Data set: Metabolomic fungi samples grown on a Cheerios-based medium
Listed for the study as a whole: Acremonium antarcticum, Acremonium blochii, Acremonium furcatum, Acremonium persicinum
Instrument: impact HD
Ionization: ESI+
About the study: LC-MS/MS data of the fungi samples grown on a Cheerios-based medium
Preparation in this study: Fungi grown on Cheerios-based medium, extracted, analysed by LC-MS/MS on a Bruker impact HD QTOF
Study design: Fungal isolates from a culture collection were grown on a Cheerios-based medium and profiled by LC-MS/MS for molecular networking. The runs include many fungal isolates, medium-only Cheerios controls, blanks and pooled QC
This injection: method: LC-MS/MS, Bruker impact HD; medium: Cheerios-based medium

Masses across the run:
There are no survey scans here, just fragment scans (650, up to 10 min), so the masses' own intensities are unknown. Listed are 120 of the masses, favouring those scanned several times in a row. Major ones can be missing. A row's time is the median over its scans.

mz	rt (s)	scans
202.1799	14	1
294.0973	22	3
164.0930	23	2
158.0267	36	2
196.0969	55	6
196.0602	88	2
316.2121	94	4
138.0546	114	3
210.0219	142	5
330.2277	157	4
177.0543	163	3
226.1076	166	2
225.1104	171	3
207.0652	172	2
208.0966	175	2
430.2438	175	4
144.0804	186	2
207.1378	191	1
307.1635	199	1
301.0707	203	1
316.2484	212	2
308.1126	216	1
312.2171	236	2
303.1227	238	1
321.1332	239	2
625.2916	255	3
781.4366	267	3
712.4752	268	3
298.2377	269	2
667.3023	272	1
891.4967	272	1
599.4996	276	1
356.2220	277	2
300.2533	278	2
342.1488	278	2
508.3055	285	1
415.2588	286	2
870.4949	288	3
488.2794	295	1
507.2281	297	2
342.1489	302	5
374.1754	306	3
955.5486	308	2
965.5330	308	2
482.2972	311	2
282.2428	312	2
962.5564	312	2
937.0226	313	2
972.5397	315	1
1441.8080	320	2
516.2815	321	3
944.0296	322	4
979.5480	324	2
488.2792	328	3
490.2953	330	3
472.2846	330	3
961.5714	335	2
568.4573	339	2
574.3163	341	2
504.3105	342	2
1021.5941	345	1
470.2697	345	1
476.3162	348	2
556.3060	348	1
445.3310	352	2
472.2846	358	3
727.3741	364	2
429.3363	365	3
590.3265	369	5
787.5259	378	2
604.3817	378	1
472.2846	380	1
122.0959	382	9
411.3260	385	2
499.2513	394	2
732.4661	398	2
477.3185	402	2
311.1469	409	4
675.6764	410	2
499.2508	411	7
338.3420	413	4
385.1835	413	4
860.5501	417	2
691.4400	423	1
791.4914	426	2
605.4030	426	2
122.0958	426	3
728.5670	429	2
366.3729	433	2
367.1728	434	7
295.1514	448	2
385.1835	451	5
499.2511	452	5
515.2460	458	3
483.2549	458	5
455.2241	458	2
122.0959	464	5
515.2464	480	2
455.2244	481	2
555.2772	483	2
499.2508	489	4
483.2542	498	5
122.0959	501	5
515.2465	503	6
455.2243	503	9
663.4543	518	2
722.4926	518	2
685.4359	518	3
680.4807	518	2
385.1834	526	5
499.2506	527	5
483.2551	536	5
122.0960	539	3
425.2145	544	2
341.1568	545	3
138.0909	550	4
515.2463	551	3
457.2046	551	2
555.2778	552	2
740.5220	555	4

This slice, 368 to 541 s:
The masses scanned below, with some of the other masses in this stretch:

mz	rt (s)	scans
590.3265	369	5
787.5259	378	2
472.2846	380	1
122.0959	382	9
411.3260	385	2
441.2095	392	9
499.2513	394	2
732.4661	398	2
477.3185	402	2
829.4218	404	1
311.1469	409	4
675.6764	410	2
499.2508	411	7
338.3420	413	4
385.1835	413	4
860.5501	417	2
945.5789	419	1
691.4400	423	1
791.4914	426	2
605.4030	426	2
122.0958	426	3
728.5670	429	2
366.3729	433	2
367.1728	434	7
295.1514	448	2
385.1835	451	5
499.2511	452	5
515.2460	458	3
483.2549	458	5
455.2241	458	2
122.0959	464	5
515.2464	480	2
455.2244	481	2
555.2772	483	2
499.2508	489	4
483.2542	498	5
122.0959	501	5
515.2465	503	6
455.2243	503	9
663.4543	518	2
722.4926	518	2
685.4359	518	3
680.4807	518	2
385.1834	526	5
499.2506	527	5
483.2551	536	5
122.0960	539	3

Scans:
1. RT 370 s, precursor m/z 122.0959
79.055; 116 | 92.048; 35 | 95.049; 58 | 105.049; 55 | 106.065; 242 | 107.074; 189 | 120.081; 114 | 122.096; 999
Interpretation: C8H12N+; most likely C8H11N as [M+H]+. No structure assigned.
Fragment ions:
122.096 C8H12N+ precursor
106.065 C7H8N+
92.048 C6H6N+
79.055 C6H7+
Chance of each structure for C8H11N [M+H]+:
2,4,6-Trimethylpyridine, Cc1cc(C)nc(C)c1 (0.38)
2,3,6-trimethylpyridine, Cc1ccc(C)c(C)n1 (0.04)
something else (0.58)

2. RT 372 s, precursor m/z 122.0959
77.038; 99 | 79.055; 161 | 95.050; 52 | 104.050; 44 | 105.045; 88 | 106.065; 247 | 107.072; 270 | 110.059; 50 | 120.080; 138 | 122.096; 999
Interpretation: Ion formula C8H12N+; adduct and structure open.
Fragment ions:
122.096 C8H12N+ precursor
106.065 C7H8N+
79.055 C6H7+
77.038 C6H5+

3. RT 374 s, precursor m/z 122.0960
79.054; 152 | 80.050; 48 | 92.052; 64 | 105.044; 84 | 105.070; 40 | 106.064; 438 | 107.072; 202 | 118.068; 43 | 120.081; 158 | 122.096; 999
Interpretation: Ion formula C8H12N+; adduct and structure open.
Fragment ions:
122.096 C8H12N+ precursor
106.064 C7H8N+
105.070 C8H9+
80.050 C5H6N+
79.054 C6H7+

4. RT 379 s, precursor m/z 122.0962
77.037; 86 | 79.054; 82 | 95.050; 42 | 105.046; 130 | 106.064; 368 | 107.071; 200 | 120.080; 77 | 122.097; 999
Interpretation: C8H12N+; most likely C8H11N as [M+H]+. No structure assigned.
Fragment ions:
122.097 C8H12N+ precursor
106.064 C7H8N+
79.054 C6H7+
Chance of each structure for C8H11N [M+H]+:
2,4,6-Trimethylpyridine, Cc1cc(C)nc(C)c1 (0.21)
3,5-Xylidine, Cc1cc(C)cc(N)c1 (0.04)
2,3-Xylidine, Cc1cccc(N)c1C (0.03)
2,4-Dimethylaniline, Cc1ccc(N)c(C)c1 (0.03)
something else (0.69)

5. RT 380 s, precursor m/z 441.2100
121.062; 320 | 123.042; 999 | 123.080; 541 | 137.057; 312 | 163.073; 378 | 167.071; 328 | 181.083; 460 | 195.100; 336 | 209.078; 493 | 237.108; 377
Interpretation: C20H34NaO9+; most likely C20H34O9 as [M+Na]+. No structure assigned. This scan alone may not settle the call.
Fragment ions:
237.108 C11H18NaO4+
209.078 C9H14NaO4+
181.083 C8H14NaO3+
167.071 C9H11O3+
163.073 C8H12NaO2+
137.057 C6H10NaO2+
121.062 C6H10NaO+

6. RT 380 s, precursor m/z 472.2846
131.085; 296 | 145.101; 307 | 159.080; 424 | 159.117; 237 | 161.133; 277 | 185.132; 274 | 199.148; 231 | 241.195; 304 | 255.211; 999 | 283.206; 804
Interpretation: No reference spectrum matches. No confident formula. Fragments with one fitting formula: 161.133 C12H17+, 159.117 C12H15+, 145.101 C11H13+.

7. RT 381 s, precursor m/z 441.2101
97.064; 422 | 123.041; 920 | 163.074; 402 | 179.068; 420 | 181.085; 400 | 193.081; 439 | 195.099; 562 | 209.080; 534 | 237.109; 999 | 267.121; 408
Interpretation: C20H34NaO9+; most likely C20H34O9 as [M+Na]+. No structure assigned. This scan alone may not settle the call.
Fragment ions:
237.109 C11H18NaO4+
209.080 C11H13O4+
195.099 C9H16NaO3+
181.085 C10H13O3+
179.068 C8H12NaO3+
163.074 C10H11O2+
97.064 C6H9O+

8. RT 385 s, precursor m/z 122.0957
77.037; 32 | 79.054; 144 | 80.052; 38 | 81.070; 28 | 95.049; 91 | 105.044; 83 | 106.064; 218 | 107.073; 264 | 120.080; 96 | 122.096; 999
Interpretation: Ion formula C8H12N+; adduct and structure open.
Fragment ions:
122.096 C8H12N+ precursor
106.064 C7H8N+
81.070 C6H9+
79.054 C6H7+
77.037 C6H5+

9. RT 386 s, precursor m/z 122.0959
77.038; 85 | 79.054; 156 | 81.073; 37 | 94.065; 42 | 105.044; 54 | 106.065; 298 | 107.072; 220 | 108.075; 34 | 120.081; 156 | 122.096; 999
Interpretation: Ion formula C8H12N+; adduct and structure open.
Fragment ions:
122.096 C8H12N+ precursor
106.065 C7H8N+
94.065 C6H8N+
79.054 C6H7+
77.038 C6H5+

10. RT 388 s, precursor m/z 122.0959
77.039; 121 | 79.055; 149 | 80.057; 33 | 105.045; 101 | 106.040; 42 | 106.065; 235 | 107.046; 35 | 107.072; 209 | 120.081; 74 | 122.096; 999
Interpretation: C8H12N+; most likely C8H11N as [M+H]+. No structure assigned.
Fragment ions:
122.096 C8H12N+ precursor
106.065 C7H8N+
79.055 C6H7+
77.039 C6H5+
Chance of each structure for C8H11N [M+H]+:
2,4,6-Trimethylpyridine, Cc1cc(C)nc(C)c1 (0.38)
2,3,6-trimethylpyridine, Cc1ccc(C)c(C)n1 (0.04)
something else (0.58)

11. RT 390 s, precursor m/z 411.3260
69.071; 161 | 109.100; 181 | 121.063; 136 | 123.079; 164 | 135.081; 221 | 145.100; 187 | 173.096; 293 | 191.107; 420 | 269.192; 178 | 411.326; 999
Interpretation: Tentative composition C28H43O2+.
Fragment ions:
411.326 C28H43O2+ precursor
269.192 C19H25O+
191.107 C12H15O2+
173.096 C12H13O+
145.100 C11H13+
135.081 C9H11O+
109.100 C8H13+
69.071 C5H9+

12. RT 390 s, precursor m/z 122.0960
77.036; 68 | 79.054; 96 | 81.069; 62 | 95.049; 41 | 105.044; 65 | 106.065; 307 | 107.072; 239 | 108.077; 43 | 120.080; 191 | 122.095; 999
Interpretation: Ion formula C8H12N+; adduct and structure open.
Fragment ions:
122.095 C8H12N+ precursor
106.065 C7H8N+
81.069 C6H9+
79.054 C6H7+

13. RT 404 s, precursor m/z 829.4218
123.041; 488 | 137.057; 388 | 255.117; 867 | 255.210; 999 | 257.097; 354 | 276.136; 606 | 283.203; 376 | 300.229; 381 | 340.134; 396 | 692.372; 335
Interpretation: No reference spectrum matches. No confident formula.

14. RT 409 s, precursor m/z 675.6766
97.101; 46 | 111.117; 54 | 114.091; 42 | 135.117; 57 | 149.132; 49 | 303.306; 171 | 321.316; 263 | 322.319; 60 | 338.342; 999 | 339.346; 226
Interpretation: Ion formula C44H87N2O2+; adduct and structure open.
Fragment ions:
338.342 C22H44NO+
321.316 C22H41O+
303.306 C22H39+
149.132 C11H17+
135.117 C10H15+
114.091 C6H12NO+
111.117 C8H15+
97.101 C7H13+

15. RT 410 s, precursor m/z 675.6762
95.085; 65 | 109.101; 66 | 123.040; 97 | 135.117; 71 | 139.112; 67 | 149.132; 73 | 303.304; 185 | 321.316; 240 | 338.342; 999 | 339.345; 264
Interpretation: Ion formula C44H87N2O2+; adduct and structure open. Class: Fatty Acyls.
Fragment ions:
338.342 C22H44NO+
321.316 C22H41O+
303.304 C22H39+
149.132 C11H17+
139.112 C9H15O+
135.117 C10H15+
109.101 C8H13+
95.085 C7H11+

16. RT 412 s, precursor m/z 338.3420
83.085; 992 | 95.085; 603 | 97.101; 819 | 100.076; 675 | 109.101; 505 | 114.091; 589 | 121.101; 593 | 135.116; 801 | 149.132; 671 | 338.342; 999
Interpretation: Ion formula C22H44NO+; adduct and structure open.
Fragment ions:
338.342 C22H44NO+ precursor
149.132 C11H17+
135.116 C10H15+
121.101 C9H13+
114.091 C6H12NO+
109.101 C8H13+
100.076 C5H10NO+
97.101 C7H13+
95.085 C7H11+
83.085 C6H11+

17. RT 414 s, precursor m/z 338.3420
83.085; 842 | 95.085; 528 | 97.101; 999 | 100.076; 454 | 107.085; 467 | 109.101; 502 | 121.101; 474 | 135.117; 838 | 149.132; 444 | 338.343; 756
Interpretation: Ion formula C22H44NO+; adduct and structure open. Class: Fatty Acyls.
Fragment ions:
338.343 C22H44NO+ precursor
149.132 C11H17+
135.117 C10H15+
121.101 C9H13+
109.101 C8H13+
107.085 C8H11+
100.076 C5H10NO+
97.101 C7H13+
95.085 C7H11+
83.085 C6H11+

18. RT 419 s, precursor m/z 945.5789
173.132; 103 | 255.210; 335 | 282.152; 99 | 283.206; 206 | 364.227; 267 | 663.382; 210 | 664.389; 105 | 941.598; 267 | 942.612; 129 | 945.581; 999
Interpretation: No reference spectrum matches. No confident formula. Fragments with one fitting formula: 173.132 C13H17+.

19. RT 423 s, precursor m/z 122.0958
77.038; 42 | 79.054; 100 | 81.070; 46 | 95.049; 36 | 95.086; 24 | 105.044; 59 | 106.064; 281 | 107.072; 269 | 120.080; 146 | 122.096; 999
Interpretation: Ion formula C8H12N+; adduct and structure open.
Fragment ions:
122.096 C8H12N+ precursor
106.064 C7H8N+
95.086 C7H11+
81.070 C6H9+
79.054 C6H7+
77.038 C6H5+

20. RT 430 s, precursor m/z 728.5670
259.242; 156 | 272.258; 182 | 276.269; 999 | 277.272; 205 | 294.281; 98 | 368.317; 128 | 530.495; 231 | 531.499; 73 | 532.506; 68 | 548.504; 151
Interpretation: Lipid HexCer 35:2;O3 (C41H77NO9, [M+H]+); chains and positions are not fixed.
Fragment ions:
548.504 C35H66NO3+
532.506 C35H66NO2+
530.495 C35H64NO2+
368.317 C22H42NO3+
276.269 C19H34N+
272.258 C16H34NO2+
259.242 C19H31+

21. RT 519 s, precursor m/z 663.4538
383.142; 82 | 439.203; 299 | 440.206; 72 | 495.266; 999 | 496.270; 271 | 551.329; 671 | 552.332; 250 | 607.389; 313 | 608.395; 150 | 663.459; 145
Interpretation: [M+H]+ of Tris(2,4-di-tert-butylphenyl)phosphate (C42H63O4P); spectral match. CC(C)(C)c1ccc(OP(=O)(Oc2ccc(C(C)(C)C)cc2C(C)(C)C)Oc2ccc(C(C)(C)C)cc2C(C)(C)C)c(C(C)(C)C)c1.
Fragment ions:
663.459 C42H64O4P+ precursor
607.389 C38H56O4P+
551.329 C34H48O4P+
495.266 C30H40O4P+
439.203 C26H32O4P+
383.142 C22H24O4P+

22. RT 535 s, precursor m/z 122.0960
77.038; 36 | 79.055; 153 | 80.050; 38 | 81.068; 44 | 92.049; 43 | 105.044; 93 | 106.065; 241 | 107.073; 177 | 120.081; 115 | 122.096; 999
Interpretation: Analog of 3,5-Dimethylpyridine (Cc1cncc(C)c1); mass difference +14.0157, +CH2. That gives C8H11N ([M+H]+). Most simply one more CH2 (methylated form or homolog), position undetermined. The scaffold is a hypothesis.
Fragment ions:
122.096 C8H12N+ precursor
106.065 C7H8N+
92.049 C6H6N+
80.050 C5H6N+
79.055 C6H7+
77.038 C6H5+

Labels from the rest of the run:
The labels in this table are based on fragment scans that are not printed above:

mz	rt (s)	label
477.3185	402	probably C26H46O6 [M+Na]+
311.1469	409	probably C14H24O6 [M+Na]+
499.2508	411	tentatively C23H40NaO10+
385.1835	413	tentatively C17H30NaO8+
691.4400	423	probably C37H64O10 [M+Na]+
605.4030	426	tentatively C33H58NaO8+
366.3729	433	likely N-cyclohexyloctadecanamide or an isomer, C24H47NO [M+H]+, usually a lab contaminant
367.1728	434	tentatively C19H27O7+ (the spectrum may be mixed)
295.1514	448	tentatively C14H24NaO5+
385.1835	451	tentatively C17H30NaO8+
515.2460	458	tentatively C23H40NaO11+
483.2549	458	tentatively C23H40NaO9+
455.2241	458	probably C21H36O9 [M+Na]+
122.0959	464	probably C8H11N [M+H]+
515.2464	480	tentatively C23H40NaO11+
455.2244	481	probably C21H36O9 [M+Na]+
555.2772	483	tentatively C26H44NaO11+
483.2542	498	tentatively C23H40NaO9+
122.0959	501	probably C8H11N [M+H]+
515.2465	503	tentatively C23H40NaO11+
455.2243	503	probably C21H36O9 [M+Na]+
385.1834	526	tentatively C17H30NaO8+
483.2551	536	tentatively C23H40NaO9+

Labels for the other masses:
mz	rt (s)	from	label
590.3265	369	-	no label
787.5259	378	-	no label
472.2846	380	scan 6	no label
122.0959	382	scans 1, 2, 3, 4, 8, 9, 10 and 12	probably C8H11N [M+H]+
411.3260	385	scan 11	tentatively C28H43O2+
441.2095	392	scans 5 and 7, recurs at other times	probably C20H34O9 [M+Na]+ (perhaps background, or a peak's tail)
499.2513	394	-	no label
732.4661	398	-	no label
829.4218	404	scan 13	no label
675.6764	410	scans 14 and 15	C44H87N2O2+
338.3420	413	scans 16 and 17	C22H44NO+
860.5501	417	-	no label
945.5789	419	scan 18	no label
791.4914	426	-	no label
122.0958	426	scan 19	C8H12N+
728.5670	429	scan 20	HexCer 35:2;O3, C41H77NO9 [M+H]+
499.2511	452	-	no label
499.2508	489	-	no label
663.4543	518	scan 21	putatively Tris(2,4-di-tert-butylphenyl)phosphate, C42H63O4P [M+H]+, usually a lab contaminant
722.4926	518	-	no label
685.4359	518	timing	probably [M+Na]+ of the molecule that gives 663.4543 (putatively Tris(2,4-di-tert-butylphenyl)phosphate), usually a lab contaminant
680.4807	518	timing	probably [M+NH4]+ of the molecule that gives 663.4543 (putatively Tris(2,4-di-tert-butylphenyl)phosphate), usually a lab contaminant
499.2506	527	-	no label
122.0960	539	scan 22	probably C8H11N [M+H]+

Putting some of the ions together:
- At 518 s, 3 masses probably come from one molecule, putatively Tris(2,4-di-tert-butylphenyl)phosphate (C42H63O4P), usually a lab contaminant: 663.4543 [M+H]+, 685.4359 [M+Na]+ and 680.4807 [M+NH4]+.